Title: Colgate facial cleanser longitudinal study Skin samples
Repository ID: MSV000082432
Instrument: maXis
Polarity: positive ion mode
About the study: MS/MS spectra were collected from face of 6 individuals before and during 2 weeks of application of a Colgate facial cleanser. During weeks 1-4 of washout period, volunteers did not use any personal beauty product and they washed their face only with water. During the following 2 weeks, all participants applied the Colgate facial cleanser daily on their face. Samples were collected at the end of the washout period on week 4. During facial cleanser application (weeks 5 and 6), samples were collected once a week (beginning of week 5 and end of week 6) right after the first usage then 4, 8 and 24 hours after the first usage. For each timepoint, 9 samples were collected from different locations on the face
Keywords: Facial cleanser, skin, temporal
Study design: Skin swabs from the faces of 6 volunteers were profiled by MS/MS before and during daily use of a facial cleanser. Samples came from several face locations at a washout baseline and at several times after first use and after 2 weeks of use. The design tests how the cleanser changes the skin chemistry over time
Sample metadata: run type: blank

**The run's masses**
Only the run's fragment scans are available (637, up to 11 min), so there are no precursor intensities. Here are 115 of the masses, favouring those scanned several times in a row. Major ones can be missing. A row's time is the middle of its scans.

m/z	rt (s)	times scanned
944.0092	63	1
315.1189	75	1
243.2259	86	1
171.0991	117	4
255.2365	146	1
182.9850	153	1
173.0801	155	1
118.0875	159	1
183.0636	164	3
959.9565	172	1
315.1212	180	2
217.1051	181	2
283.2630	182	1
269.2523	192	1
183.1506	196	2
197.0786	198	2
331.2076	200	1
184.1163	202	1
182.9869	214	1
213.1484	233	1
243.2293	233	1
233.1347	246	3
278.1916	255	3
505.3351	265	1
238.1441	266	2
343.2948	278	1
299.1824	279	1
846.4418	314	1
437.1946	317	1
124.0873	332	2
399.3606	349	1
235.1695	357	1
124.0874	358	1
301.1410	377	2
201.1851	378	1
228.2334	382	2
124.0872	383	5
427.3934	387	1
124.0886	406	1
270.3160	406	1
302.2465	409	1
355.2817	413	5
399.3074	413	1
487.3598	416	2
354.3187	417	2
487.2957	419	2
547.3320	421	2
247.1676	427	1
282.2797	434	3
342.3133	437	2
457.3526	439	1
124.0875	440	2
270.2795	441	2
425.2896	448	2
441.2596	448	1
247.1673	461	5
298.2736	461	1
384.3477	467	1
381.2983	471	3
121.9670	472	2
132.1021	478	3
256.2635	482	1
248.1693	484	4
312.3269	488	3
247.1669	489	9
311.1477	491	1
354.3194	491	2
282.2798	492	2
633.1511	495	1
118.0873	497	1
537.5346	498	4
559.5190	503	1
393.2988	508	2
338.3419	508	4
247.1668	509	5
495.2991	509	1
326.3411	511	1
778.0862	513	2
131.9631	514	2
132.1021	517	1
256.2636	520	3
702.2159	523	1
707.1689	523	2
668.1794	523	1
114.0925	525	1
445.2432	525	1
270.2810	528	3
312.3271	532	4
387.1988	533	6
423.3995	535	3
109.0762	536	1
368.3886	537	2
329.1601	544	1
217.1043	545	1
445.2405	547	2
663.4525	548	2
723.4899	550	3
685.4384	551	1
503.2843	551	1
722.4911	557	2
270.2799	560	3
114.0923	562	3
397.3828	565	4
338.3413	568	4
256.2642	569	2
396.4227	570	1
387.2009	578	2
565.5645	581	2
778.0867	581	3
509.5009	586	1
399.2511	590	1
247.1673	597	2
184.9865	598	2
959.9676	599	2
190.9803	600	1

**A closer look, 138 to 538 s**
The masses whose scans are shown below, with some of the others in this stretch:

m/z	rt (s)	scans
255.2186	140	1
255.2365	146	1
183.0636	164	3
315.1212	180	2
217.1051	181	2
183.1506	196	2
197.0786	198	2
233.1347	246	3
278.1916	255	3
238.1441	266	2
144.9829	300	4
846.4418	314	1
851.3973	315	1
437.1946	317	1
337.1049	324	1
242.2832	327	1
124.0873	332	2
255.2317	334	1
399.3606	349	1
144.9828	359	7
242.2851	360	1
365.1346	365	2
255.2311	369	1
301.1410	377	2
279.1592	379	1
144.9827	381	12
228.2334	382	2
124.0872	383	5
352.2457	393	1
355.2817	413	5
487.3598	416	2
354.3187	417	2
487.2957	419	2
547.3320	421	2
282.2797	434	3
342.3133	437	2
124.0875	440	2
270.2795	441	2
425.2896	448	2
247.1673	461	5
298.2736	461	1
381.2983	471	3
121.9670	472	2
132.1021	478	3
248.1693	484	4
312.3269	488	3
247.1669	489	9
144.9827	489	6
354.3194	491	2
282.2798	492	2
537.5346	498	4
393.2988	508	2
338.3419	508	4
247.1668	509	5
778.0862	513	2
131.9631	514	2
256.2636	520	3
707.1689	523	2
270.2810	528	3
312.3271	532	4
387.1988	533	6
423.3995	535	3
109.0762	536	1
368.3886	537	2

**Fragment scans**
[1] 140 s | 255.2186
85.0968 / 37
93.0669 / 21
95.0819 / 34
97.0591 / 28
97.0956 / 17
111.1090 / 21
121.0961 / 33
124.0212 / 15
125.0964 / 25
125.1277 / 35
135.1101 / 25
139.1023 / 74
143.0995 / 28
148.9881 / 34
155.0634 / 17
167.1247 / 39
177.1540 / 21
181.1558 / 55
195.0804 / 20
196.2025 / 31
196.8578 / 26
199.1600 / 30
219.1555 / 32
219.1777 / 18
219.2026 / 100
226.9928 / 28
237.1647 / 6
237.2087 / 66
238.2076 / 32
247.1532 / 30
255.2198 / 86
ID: Neutral losses: H2O to 237.2087.

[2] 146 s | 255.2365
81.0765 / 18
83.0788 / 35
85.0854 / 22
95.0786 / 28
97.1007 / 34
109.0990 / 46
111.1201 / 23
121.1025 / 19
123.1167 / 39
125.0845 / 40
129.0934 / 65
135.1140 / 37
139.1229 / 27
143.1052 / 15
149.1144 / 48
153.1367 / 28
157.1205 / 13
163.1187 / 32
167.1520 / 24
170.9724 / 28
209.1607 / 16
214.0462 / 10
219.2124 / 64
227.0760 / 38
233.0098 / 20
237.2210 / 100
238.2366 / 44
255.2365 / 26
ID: No confident match or formula.

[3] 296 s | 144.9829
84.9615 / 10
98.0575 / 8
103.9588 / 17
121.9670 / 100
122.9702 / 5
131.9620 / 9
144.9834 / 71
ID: Tentative composition C5H2N2NaS+. This scan alone may not settle the call. Some main peaks are unassigned, so the spectrum may be mixed.

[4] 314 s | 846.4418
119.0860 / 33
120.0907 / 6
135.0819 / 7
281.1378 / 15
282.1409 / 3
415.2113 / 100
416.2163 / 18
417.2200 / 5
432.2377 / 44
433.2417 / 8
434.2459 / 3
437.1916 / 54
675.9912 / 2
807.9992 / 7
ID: C48H64NO12+; most likely C24H30O6 as [2M+NH4]+. No structure assigned. Another ion of the same compound would help confirm this. Confidence 0.85.
Peak formulas, by exact mass: 432.2377 C24H34NO6+; 415.2113 C24H31O6+; 281.1378 C15H21O5+; 119.0860 C9H11+

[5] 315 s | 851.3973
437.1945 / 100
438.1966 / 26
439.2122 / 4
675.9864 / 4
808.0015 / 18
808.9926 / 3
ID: Appears at about the same time as scan 4, and the two masses fit one molecule, C24H30O6, as [2M+NH4]+ there and [2M+Na]+ here. So this ion is probably C48H60NaO12+.

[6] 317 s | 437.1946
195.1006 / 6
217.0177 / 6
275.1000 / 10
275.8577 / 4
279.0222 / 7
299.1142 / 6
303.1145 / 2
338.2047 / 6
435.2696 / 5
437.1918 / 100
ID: Appears at about the same time as scan 4, and the two masses fit one molecule, C24H30O6, as [2M+NH4]+ there and [M+Na]+ here. So this ion is probably C24H30NaO6+.

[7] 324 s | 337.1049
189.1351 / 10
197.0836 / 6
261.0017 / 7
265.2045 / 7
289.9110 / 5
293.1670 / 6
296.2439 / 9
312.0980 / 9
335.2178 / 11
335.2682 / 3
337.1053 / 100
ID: Tentative composition C18H18NaO5+. Another ion of the same compound would help confirm this.

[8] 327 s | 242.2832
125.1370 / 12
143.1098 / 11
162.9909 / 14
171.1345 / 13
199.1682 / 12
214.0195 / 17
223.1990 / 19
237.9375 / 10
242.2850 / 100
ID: Tentative composition C16H36N+.

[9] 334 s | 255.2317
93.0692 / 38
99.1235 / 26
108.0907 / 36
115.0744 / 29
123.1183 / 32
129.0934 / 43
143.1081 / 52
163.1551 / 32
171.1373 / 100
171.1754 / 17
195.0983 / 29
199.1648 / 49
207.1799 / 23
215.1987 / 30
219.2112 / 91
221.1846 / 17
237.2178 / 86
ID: Neutral losses: 2 H2O to 219.2112. By mass alone: 171.1754 C11H23O+.

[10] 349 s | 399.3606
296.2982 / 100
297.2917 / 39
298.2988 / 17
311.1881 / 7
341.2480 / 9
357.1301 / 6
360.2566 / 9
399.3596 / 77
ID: Ion formula C23H47N2O3+; adduct and structure open. This scan alone may not settle the call.

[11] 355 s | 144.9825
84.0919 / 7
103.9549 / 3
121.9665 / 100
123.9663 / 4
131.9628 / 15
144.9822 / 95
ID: Tentative composition C5H2N2NaS+. This scan alone may not settle the call. Some main peaks are unassigned, so the spectrum may be mixed.

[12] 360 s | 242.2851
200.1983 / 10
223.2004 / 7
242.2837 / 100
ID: Tentative composition C16H36N+. This scan alone may not settle the call.

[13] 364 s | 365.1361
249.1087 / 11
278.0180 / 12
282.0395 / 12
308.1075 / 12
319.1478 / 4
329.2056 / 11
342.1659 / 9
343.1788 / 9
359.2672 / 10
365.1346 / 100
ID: Tentative composition C20H22NaO5+. Another ion of the same compound would help confirm this.

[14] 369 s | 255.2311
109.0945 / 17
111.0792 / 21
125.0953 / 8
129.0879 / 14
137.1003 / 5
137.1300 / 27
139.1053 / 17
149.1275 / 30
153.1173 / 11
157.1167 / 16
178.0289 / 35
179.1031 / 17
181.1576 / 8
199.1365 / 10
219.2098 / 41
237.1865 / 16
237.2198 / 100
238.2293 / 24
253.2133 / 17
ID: C16H31O2+; most likely C16H30O2 as [M+H]+. No structure assigned.

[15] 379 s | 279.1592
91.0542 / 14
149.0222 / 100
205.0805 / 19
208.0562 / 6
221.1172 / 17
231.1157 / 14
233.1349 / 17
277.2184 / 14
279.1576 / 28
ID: [M+H]+ of C16H22O4; a weak lead is Dibutyl phthalate, CCCCOC(=O)c1ccccc1C(=O)OCCCC or something close to it. Confidence 0.61. Class: Benzene and substituted derivatives.
Peak formulas, by exact mass: 279.1576 precursor; 221.1172 C13H17O3+ loss of C3H6O; 149.0222 C8H5O3+ loss of C8H18O; 91.0542 C7H7+ loss of C9H16O4

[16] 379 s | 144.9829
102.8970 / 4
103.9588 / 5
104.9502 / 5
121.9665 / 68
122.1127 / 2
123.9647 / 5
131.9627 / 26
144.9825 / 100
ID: Tentative composition C5H2N2NaS+. This scan alone may not settle the call.

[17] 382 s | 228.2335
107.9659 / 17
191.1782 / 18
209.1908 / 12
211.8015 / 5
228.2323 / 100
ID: Tentative composition C14H30NO+. This scan alone may not settle the call.

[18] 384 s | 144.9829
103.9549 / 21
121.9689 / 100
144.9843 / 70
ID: Tentative composition C5H2N2NaS+. This scan alone may not settle the call. Some main peaks are unassigned, so the spectrum may be mixed.

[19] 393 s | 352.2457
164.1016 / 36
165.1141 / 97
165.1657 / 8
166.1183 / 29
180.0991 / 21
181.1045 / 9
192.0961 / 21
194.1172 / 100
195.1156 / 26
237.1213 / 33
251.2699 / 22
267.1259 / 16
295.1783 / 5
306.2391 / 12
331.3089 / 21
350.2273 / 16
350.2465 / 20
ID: Neutral losses: CH2O2 to 306.2391.

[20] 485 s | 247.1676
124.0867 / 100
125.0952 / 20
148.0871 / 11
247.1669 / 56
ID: Tentative composition C16H23O2+. Confidence 0.54.
Peak formulas, by exact mass: 247.1669 precursor; 125.0952 C8H13O+ loss of C8H10O

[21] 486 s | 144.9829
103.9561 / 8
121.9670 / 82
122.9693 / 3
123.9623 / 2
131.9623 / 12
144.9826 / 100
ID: Tentative composition C5H2N2NaS+. This scan alone may not settle the call.

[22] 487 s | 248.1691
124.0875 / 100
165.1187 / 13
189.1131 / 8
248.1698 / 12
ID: Tentative composition C12H19N6+. The selected precursor is its M+1 isotope peak. Confidence 0.78.

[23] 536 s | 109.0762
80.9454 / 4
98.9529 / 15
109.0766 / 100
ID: Tentative composition C6H9N2+. This scan alone may not settle the call.

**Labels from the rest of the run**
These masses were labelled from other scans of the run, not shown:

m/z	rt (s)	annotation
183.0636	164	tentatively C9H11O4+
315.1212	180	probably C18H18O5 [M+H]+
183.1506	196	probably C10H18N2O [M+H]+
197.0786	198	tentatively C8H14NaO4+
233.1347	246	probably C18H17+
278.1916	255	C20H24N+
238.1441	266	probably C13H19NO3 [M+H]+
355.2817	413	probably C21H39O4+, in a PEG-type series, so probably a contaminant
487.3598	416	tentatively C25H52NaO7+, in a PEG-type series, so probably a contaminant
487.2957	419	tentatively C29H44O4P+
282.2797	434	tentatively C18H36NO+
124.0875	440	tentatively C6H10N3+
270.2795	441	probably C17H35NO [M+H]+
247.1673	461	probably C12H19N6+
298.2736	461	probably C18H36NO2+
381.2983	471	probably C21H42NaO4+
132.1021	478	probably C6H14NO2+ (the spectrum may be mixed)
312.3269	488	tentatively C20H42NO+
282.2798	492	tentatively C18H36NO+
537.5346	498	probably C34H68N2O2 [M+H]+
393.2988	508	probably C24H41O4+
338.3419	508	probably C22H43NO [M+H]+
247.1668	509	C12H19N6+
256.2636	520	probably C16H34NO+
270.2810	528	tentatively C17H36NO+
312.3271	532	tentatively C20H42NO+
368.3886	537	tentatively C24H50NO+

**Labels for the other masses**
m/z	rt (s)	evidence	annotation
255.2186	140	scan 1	unlabelled
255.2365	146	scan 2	unlabelled
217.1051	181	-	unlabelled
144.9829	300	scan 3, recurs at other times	tentatively C5H2N2NaS+ (the spectrum may be mixed) (perhaps background, or a peak's tail)
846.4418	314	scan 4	probably C24H30O6 [2M+NH4]+
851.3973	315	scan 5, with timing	probably [2M+Na]+ of the molecule that gives 846.4418 (C24H30O6)
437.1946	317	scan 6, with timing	probably [M+Na]+ of the molecule that gives 846.4418 (C24H30O6)
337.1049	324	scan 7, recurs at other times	tentatively C18H18NaO5+ (perhaps background, or a peak's tail)
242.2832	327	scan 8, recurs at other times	tentatively C16H36N+ (perhaps background, or a peak's tail)
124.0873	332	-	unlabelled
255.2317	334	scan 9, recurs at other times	unlabelled (perhaps background, or a peak's tail)
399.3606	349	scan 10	probably C23H47N2O3+
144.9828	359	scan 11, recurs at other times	tentatively C5H2N2NaS+ (the spectrum may be mixed) (perhaps background, or a peak's tail)
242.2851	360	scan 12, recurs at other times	tentatively C16H36N+ (perhaps background, or a peak's tail)
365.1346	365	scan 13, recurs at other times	tentatively C20H22NaO5+ (perhaps background, or a peak's tail)
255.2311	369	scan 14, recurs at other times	probably C16H30O2 [M+H]+ (perhaps background, or a peak's tail)
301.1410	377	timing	probably [M+Na]+ of the molecule that gives 279.1592 (tentatively Dibutyl phthalate or an isomer), usually a lab contaminant
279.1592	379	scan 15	tentatively Dibutyl phthalate or an isomer, C16H22O4 [M+H]+, usually a lab contaminant
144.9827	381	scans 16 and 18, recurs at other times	tentatively C5H2N2NaS+ (perhaps background, or a peak's tail)
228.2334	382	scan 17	tentatively C14H30NO+
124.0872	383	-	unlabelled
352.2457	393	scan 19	unlabelled
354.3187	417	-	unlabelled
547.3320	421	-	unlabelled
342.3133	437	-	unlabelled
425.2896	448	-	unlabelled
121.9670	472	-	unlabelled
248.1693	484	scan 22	perhaps an isotope peak of C12H19N6+
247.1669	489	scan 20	tentatively C16H23O2+
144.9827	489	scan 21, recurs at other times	tentatively C5H2N2NaS+ (perhaps background, or a peak's tail)
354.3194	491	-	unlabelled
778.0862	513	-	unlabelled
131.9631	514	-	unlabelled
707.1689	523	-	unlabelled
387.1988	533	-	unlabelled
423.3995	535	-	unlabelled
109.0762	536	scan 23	tentatively C6H9N2+

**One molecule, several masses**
- At 314 s, 3 masses probably come from one molecule, C24H30O6: 846.4418 [2M+NH4]+, 437.1946 [M+Na]+ and 851.3973 [2M+Na]+.
- At 379 s, 2 masses probably come from one molecule, tentatively Dibutyl phthalate or an isomer (C16H22O4), usually a lab contaminant: 279.1592 [M+H]+ and 301.1410 [M+Na]+.